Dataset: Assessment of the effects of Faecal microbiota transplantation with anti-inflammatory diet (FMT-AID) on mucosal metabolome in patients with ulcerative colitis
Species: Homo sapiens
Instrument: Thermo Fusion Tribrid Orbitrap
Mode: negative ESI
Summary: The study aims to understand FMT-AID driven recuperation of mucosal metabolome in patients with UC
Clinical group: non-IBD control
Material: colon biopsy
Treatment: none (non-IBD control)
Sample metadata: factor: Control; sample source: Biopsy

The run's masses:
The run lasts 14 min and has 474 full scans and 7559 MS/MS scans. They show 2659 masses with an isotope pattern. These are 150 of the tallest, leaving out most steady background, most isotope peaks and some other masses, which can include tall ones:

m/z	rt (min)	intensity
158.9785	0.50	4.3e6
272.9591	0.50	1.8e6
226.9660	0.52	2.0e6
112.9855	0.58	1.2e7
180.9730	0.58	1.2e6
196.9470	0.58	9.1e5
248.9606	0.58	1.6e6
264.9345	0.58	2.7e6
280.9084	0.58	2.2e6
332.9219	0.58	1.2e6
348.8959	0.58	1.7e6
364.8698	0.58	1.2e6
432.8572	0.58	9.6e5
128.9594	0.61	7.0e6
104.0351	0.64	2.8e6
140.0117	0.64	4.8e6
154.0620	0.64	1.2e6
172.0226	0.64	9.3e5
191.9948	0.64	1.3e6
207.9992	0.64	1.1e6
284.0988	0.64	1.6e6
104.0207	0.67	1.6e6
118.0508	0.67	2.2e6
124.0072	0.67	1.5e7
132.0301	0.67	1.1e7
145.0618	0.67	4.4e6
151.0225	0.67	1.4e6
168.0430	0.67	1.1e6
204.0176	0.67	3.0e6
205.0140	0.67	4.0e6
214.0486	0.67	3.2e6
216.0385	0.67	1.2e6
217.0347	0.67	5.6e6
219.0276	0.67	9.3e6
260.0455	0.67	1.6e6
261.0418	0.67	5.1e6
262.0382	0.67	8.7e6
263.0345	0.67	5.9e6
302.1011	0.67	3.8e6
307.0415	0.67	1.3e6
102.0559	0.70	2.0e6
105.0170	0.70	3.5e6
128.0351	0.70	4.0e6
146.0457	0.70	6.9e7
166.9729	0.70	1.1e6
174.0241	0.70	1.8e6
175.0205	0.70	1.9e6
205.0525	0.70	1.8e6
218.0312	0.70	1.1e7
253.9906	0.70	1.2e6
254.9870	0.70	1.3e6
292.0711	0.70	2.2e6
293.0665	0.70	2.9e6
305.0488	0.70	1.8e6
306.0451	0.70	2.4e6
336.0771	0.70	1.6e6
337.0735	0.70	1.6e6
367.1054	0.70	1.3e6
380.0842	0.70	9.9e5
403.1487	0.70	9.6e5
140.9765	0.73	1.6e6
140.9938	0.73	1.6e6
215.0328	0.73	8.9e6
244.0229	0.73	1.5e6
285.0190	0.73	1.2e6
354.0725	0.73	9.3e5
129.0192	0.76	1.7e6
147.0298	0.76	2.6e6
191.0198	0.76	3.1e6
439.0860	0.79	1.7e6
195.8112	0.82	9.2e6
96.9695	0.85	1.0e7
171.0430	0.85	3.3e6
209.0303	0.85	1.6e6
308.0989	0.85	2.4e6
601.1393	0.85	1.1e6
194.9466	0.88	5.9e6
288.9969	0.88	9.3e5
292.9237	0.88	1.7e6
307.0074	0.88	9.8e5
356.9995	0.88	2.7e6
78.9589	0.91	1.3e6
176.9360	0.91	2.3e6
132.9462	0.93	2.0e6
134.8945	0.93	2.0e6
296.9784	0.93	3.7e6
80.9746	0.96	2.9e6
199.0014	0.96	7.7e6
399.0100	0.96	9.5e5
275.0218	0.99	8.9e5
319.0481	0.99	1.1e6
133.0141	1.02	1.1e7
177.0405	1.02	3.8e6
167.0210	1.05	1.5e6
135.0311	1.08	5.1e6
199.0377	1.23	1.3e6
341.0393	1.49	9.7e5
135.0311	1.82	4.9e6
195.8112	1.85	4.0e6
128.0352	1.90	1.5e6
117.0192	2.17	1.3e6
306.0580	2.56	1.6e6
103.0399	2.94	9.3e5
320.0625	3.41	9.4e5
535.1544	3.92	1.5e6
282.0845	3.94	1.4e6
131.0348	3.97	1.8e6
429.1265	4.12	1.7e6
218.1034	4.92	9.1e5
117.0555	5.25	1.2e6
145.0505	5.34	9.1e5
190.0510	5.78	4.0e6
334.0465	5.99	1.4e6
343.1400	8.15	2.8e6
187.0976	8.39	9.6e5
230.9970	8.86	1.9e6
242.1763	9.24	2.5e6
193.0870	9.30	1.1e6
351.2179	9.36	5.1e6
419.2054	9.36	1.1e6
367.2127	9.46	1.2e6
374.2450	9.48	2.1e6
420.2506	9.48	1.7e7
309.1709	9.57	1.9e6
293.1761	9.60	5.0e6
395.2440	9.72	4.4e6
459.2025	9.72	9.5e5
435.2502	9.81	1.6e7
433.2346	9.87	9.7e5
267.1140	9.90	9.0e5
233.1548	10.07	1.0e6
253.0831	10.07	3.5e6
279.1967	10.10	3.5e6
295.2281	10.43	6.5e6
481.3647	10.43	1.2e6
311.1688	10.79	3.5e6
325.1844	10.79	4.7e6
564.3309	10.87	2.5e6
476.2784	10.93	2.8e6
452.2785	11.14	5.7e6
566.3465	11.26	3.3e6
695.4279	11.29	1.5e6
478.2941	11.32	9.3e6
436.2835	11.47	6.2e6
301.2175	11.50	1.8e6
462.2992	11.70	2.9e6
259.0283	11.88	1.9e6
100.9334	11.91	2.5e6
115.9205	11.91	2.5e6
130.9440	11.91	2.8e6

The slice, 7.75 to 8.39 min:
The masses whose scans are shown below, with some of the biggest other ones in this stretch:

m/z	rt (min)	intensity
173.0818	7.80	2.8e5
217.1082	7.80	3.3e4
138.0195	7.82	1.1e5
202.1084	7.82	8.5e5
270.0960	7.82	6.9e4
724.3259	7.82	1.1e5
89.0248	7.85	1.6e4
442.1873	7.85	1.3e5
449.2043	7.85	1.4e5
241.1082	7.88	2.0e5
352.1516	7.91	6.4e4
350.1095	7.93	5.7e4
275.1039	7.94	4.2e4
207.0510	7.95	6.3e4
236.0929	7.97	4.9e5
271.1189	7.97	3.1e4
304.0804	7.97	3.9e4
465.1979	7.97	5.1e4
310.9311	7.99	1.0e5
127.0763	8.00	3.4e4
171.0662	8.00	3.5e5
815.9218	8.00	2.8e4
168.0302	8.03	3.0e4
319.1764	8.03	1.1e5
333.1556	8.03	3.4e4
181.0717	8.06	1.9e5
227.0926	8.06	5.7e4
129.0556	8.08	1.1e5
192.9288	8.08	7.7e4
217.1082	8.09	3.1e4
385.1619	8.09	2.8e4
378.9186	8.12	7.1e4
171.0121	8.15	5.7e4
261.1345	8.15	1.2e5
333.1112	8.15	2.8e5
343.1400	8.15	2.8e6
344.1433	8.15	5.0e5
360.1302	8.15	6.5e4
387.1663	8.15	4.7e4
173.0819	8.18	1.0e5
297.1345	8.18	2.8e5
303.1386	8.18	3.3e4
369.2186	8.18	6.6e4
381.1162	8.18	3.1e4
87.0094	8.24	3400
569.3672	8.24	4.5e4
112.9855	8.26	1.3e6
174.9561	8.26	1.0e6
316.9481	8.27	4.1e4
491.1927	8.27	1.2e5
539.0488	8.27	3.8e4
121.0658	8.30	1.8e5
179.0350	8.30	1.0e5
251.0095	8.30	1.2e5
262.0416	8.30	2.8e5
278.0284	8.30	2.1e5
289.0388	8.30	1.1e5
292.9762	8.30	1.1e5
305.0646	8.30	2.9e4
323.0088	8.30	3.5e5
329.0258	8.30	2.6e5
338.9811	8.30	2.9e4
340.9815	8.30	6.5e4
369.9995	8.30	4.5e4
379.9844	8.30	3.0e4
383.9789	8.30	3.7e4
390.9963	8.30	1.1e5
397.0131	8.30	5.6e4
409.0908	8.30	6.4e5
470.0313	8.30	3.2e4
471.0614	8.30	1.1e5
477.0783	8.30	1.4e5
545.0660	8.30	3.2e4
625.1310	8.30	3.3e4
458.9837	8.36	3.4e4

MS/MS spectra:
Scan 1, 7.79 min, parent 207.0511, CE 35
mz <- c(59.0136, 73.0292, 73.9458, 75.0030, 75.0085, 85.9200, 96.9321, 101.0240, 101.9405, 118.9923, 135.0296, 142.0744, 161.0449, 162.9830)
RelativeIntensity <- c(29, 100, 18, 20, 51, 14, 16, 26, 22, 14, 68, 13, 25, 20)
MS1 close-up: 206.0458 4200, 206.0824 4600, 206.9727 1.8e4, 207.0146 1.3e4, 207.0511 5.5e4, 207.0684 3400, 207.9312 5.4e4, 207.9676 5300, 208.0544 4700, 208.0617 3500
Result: Assigned product ions: 161.0449 C6H9O5-, 135.0296 C4H7O5-, 101.0240 C4H5O3-, 75.0085 C2H3O3-, 73.0292 C3H5O2-, 59.0136 C2H3O2-. Composition C7H11O7-; not identified further. Likely class: Organooxygen compounds.

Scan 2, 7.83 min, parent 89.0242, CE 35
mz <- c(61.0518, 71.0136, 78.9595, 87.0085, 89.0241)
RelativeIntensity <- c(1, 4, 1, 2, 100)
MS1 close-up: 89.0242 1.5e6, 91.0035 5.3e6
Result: Likely formula C3H6O3 ([M-H]-, ion C3H5O3-).
Candidates for C3H6O3 [M-H]-, with the chance of each: Lactic acid, CC(O)C(=O)O (0.07) | Dihydroxyacetone, O=C(CO)CO (0.07) | 1-hydroperoxyprop-2-en-1-ol, C=CC(O)OO (0.03) | other (0.83)

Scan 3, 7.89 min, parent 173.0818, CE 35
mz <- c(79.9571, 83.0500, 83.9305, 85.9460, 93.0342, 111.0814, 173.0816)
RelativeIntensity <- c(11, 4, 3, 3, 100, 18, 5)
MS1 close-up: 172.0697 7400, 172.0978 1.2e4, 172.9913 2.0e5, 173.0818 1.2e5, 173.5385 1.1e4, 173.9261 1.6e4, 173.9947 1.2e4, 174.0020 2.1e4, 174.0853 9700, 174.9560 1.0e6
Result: Assigned product ions: 111.0814 C7H11O-, 93.0342 C6H5O-. Composition C8H13O4-; not identified further.
Candidates for C7H12O2 [M+HCOO]-, with the chance of each: 3-Hexenyl formate, CCC=CCCOC=O (0.14) | other (0.86)

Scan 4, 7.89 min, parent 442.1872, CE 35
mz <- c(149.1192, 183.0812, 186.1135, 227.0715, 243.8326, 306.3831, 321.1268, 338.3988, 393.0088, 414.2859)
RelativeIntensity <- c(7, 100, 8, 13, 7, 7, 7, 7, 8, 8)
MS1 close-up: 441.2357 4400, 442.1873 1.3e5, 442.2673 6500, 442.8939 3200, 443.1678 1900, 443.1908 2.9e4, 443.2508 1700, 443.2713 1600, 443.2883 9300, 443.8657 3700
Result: Tentative formulas, best first: C24H28NO7- 0.85. Top candidate: [M-H]- of C24H29NO7. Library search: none.

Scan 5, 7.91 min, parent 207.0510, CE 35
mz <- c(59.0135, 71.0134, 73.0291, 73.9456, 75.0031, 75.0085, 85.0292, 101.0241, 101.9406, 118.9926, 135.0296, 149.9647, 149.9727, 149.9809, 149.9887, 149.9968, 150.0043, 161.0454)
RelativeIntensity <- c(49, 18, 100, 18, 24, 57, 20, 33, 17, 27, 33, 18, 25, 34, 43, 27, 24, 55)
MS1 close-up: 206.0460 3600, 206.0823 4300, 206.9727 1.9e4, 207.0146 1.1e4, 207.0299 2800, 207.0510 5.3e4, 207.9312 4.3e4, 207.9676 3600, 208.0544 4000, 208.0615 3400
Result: Composition C7H11O7-; not identified further.

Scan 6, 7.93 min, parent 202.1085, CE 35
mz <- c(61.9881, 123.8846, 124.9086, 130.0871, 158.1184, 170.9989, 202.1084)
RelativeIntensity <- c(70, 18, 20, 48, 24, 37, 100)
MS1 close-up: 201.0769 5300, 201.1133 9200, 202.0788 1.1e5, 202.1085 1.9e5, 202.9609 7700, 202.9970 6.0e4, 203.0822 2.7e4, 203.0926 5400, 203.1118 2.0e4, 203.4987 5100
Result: Assigned ions: 158.1184 C8H16NO2-, 130.0871 C6H12NO2-. Composition C9H16NO4-; not identified further. Likely class: Carboxylic acids and derivatives.

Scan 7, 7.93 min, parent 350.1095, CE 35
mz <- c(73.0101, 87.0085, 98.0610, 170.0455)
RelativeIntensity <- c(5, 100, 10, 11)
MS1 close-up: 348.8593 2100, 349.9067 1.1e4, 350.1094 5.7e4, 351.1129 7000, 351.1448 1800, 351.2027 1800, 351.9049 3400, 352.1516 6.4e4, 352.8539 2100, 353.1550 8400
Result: Likely formula C13H21NO10 ([M-H]-, ion C13H20NO10-). Likely class: Organooxygen compounds.
Candidates for C13H21NO10 [M-H]-, with the chance of each: N-Acetyl-9-O-acetylneuraminic acid, CC(=O)NC1C(O)CC(O)(C(=O)O)OC1C(O)C(O)COC(C)=O (0.47) | 7-O-Acetyl-N-acetylneuraminic acid, CC(=O)NC1C(O)CC(O)(C(=O)O)OC1C(OC(C)=O)C(O)CO (0.10) | CC(=O)NC(C(O)CC(=O)C(=O)O)C(O)C(O)C(O)COC(C)=O (0.05) | CC(=O)NC1C(O)CC(O)(C(=O)O)OC1C(O)C(CO)OC(C)=O (0.04) | CC(=O)NC1C(OC(C)=O)CC(O)(C(=O)O)OC1C(O)C(O)CO (0.03) | other (0.31)

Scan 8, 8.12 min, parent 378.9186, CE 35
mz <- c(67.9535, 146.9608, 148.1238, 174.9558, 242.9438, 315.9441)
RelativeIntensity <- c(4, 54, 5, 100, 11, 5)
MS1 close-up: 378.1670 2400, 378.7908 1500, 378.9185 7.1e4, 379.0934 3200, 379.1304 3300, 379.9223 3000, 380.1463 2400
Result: Likely inorganic or metal-containing ion.

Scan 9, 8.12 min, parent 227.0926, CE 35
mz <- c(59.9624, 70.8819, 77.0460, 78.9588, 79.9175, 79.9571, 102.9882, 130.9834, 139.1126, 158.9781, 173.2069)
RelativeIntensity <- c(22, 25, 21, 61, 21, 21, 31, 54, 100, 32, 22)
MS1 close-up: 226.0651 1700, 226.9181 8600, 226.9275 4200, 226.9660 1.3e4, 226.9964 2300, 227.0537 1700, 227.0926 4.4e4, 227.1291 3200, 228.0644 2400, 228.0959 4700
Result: Likely formula C11H16O5 ([M-H]-, ion C11H15O5-). Some main peaks are unassigned, so the spectrum may be mixed.

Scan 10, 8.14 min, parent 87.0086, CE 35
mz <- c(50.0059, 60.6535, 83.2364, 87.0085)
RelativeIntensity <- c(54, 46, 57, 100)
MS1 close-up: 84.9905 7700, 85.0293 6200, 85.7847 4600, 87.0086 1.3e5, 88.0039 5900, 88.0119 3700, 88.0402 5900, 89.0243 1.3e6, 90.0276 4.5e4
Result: Composition C3H3O3-; not identified further. May be an in-source fragment. Some main peaks are unassigned, so the spectrum may be mixed.

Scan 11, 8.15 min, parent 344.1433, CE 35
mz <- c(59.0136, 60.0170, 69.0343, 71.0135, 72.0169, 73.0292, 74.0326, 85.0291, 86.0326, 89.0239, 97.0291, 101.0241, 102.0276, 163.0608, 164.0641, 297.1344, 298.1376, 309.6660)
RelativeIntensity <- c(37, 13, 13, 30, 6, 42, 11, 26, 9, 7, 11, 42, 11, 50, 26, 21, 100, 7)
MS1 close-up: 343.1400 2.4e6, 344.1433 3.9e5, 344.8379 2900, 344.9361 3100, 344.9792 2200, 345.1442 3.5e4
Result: Losses from the precursor: CH2O2 to 298.1376. Composition C16H23O8-; not identified further. What was isolated is the M+1 isotope of that ion.

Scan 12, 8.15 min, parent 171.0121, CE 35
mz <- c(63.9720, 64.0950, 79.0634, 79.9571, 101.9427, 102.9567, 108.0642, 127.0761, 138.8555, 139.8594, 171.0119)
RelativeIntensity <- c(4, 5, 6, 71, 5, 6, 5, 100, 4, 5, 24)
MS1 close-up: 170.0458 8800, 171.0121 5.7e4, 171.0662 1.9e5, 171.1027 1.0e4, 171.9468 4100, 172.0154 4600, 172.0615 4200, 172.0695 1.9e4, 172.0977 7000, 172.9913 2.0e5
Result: Composition C7H7O3S-; not identified further. The spectrum may be mixed.

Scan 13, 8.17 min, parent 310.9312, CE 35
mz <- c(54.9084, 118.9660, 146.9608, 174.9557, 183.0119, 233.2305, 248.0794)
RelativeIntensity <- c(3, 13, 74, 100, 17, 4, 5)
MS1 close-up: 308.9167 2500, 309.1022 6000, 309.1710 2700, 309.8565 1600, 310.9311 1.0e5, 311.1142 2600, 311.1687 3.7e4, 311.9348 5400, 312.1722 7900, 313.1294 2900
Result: Likely inorganic or metal-containing ion.

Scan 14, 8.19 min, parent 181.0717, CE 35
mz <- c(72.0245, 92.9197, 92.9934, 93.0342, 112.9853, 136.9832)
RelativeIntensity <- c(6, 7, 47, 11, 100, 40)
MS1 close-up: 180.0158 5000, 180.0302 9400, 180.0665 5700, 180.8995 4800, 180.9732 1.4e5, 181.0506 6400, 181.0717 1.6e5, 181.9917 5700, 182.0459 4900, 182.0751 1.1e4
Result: Ion formula probably C6H13O6-. Some main peaks are unassigned, so the spectrum may be mixed.

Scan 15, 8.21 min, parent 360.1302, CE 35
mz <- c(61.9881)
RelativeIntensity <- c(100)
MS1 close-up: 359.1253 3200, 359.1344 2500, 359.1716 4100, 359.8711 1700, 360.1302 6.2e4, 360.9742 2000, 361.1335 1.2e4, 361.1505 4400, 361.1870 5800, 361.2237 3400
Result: Ion formula probably C15H22NO9-.

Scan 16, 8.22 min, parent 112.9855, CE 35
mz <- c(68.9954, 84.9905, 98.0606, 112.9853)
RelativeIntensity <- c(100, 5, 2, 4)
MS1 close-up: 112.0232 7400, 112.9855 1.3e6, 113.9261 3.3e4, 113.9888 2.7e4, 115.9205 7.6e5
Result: Losses from the precursor: CO2 to 68.9954. [M-H]- of C2HF3O2, probably Trifluoroacetic acid, O=C(O)C(F)(F)F. This scan alone may not settle the call.
Candidates for C2HF3O2 [M-H]-, with the chance of each: Trifluoroacetic acid, O=C(O)C(F)(F)F (0.77) | other (0.23)

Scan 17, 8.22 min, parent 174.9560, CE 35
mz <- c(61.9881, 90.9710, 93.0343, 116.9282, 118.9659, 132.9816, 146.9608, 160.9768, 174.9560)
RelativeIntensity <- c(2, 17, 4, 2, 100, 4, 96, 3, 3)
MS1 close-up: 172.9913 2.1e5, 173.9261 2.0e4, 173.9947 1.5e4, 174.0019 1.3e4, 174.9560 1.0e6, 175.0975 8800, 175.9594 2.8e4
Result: Probably not a sample metabolite as such: calcium adduct ion, CaC3H3O6-.

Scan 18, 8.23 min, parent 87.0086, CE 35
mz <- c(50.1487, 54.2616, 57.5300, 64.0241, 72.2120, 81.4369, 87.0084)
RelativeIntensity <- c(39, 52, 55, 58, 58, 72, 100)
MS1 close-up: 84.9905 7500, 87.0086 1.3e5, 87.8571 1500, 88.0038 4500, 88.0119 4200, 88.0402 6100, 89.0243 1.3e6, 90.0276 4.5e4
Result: Ion formula probably C3H3O3-. May be an in-source fragment. Some main peaks are unassigned, so the spectrum may be mixed.

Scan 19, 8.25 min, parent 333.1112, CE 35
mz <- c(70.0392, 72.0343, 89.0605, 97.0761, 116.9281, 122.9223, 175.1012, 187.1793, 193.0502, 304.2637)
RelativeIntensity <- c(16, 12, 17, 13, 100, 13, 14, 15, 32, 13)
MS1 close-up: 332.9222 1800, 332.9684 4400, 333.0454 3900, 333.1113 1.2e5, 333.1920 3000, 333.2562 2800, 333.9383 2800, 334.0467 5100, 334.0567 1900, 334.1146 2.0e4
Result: Composition C15H22ClO6-; not identified further. Another ion of the same compound would help confirm this. Some main peaks are unassigned, so the spectrum may be mixed.

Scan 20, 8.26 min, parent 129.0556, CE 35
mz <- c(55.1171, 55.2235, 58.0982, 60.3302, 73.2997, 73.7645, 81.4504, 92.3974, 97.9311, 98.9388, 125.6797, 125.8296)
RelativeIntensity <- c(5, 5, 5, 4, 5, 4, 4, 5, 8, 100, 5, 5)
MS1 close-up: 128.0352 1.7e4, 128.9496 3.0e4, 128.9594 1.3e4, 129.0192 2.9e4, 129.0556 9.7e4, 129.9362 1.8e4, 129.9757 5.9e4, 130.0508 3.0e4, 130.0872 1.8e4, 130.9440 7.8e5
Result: Ion formula probably C6H9O3-. Some main peaks are unassigned, so the spectrum may be mixed.

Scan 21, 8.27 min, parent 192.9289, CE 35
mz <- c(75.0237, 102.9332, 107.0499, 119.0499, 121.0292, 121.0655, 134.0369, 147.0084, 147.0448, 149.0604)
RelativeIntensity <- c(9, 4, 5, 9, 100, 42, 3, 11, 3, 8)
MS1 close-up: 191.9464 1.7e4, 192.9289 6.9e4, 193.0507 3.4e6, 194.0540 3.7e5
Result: Likely inorganic or metal-containing ion. This scan alone may not settle the call. The spectrum may be mixed.

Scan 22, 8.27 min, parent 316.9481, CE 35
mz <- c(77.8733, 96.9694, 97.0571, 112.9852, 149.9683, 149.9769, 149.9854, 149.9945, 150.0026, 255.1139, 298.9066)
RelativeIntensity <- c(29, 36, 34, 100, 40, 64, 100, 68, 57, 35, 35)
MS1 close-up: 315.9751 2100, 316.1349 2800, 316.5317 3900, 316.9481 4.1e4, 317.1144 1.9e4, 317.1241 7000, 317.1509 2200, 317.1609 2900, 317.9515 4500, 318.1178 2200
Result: Likely inorganic or metal-containing ion.

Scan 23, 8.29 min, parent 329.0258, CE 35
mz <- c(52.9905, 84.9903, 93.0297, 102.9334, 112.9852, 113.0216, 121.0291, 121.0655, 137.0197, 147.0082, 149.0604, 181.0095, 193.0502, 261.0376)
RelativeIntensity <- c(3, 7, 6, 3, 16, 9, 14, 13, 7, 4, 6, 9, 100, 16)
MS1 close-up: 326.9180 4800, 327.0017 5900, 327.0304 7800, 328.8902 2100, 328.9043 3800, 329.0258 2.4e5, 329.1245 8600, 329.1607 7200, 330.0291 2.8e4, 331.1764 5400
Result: Tentative formulas, best first: C11H9N2O10- 0.25. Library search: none.

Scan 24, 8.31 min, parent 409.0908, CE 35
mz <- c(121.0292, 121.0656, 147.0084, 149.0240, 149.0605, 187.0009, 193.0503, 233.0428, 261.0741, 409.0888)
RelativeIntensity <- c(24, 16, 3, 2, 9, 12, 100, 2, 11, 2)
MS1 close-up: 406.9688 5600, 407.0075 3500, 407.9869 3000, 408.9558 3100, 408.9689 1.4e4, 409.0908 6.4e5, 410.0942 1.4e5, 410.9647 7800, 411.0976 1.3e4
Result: Likely formula C20H20O8 ([M+Na-2H]-, ion C20H18NaO8-). Another ion of the same compound would help confirm this.

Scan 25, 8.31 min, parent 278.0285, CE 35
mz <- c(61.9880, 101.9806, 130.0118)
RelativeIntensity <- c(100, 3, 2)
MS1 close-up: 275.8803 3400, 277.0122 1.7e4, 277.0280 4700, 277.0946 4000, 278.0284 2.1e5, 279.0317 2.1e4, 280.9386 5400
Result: Tentative formulas, best first: C5H13NO10P- 0.57. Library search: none.

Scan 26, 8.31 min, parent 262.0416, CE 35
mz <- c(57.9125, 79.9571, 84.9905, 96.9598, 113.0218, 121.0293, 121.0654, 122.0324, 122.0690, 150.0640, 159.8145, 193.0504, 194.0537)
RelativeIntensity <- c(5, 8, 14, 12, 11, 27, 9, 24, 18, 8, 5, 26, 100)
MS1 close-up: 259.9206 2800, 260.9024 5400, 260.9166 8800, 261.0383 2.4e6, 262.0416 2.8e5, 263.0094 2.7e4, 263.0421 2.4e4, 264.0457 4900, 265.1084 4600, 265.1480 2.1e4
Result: Likely inorganic or metal-containing ion. This scan alone may not settle the call.

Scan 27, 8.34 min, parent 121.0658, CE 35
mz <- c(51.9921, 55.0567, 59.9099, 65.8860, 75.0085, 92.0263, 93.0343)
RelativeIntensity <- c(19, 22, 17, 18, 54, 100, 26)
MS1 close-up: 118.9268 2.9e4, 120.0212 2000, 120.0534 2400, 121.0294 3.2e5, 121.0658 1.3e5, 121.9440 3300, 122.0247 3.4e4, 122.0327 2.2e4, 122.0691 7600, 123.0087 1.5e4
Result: Comes out with scan 24, whose fragments include this mass, so it may be a piece formed before the scan. Without that clue: Composition C8H9O-; not identified further. This scan alone may not settle the call. The spectrum may be mixed.

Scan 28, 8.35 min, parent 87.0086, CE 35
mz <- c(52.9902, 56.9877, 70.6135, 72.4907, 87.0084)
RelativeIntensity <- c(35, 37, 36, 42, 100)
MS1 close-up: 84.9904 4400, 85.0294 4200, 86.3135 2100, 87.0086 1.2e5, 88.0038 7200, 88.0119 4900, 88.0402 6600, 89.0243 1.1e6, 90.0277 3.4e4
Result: Composition C3H3O3-; not identified further. May be an in-source fragment. Some main peaks are unassigned, so the spectrum may be mixed.

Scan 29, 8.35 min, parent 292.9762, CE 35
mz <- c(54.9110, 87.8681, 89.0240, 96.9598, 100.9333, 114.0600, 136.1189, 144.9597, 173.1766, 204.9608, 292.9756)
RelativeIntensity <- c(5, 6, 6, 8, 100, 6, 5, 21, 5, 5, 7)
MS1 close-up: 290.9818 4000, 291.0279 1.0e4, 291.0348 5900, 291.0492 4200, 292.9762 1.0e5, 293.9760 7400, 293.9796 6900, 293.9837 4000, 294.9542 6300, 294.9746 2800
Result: Likely inorganic or metal-containing ion.

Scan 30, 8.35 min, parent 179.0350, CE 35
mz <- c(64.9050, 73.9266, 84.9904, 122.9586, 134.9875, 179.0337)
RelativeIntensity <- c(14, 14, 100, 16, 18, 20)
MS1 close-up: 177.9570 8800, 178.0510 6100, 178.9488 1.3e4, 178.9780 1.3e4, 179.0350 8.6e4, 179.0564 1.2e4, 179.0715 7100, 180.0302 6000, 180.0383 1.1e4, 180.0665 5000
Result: Ion formula probably C9H7O4-. Some main peaks are unassigned, so the spectrum may be mixed.

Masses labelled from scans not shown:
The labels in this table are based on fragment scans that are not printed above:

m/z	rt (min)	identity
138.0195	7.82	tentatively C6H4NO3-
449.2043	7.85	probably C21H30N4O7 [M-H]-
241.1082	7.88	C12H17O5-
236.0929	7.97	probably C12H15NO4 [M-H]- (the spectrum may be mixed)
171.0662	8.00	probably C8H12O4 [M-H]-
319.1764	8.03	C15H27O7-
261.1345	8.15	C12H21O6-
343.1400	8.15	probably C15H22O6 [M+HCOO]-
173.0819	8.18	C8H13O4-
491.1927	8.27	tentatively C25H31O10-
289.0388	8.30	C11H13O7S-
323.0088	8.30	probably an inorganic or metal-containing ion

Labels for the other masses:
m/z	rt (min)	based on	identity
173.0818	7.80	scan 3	C8H13O4-
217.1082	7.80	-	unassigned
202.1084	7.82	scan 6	C9H16NO4-
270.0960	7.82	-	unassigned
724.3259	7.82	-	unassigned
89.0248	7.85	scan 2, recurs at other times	probably C3H6O3 [M-H]- (perhaps background, or a peak's tail)
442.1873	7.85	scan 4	unassigned
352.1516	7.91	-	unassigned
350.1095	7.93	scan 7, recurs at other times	probably C13H21NO10 [M-H]- (perhaps background, or a peak's tail)
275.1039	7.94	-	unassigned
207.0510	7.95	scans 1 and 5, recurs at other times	C7H11O7- (perhaps background, or a peak's tail)
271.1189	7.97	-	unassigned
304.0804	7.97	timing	probably [M-H+HCOONa]- of the molecule that gives 236.0929 (C12H15NO4)
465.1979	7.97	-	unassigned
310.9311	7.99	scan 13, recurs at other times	probably an inorganic or metal-containing ion (perhaps background, or a peak's tail)
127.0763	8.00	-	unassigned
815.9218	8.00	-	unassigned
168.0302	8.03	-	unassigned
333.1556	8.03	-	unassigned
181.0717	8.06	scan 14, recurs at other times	tentatively C6H13O6- (the spectrum may be mixed) (perhaps background, or a peak's tail)
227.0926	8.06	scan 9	probably C11H16O5 [M-H]- (the spectrum may be mixed)
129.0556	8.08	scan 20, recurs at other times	tentatively C6H9O3- (the spectrum may be mixed) (perhaps background, or a peak's tail)
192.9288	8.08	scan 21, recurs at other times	probably an inorganic or metal-containing ion (perhaps background, or a peak's tail)
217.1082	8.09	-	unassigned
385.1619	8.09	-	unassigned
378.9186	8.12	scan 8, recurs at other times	probably an inorganic or metal-containing ion (perhaps background, or a peak's tail)
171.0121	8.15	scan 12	probably C7H7O3S- (the spectrum may be mixed)
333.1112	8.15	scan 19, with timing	probably [M+Cl]- of the molecule that gives 343.1400 (C15H22O6)
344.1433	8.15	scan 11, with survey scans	probably an isotope peak of 343.1400
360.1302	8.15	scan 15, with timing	probably [M+NO3]- of the molecule that gives 343.1400 (C15H22O6)
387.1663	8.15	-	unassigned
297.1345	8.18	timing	probably [M-H]- of the molecule that gives 343.1400 (C15H22O6)
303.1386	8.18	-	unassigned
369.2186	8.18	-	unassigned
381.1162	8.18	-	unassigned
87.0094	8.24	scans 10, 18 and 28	probably C3H3O3- (the spectrum may be mixed)
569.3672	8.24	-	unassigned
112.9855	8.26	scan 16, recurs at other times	likely Trifluoroacetic acid, C2HF3O2 [M-H]-, usually a lab contaminant (perhaps background, or a peak's tail)
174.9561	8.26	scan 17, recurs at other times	probably a calcium adduct ion (perhaps background, or a peak's tail)
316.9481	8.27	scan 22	probably an inorganic or metal-containing ion
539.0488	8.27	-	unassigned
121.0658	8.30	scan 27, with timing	C8H9O-, probably an in-source fragment of the molecule that gives 409.0908 (C20H20O8)
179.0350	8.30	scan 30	tentatively C9H7O4- (the spectrum may be mixed)
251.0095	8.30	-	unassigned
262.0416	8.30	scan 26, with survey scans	probably an isotope peak of 261.0383
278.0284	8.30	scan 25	unassigned
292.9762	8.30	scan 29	probably an inorganic or metal-containing ion
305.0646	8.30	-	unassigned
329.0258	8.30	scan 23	unassigned
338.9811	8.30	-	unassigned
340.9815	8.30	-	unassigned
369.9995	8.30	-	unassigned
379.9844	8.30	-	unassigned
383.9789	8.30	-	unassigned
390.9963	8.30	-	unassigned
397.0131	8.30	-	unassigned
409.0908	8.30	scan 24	probably C20H20O8 [M+Na-2H]-
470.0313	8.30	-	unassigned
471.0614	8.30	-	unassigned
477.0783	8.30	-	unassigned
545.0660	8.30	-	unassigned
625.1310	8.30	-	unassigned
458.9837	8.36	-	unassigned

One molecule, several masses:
- At 7.97 min, 2 masses probably come from one molecule, C12H15NO4: 236.0929 [M-H]- and 304.0804 [M-H+HCOONa]-.
- At 8.15 min, 4 masses probably come from one molecule, C15H22O6: 343.1400 [M+HCOO]-, 297.1345 [M-H]-, 333.1112 [M+Cl]- and 360.1302 [M+NO3]-.
- At 8.30 min, 2 masses probably come from one molecule, C20H20O8: 409.0908 [M+Na-2H]- and 121.0658 fragment.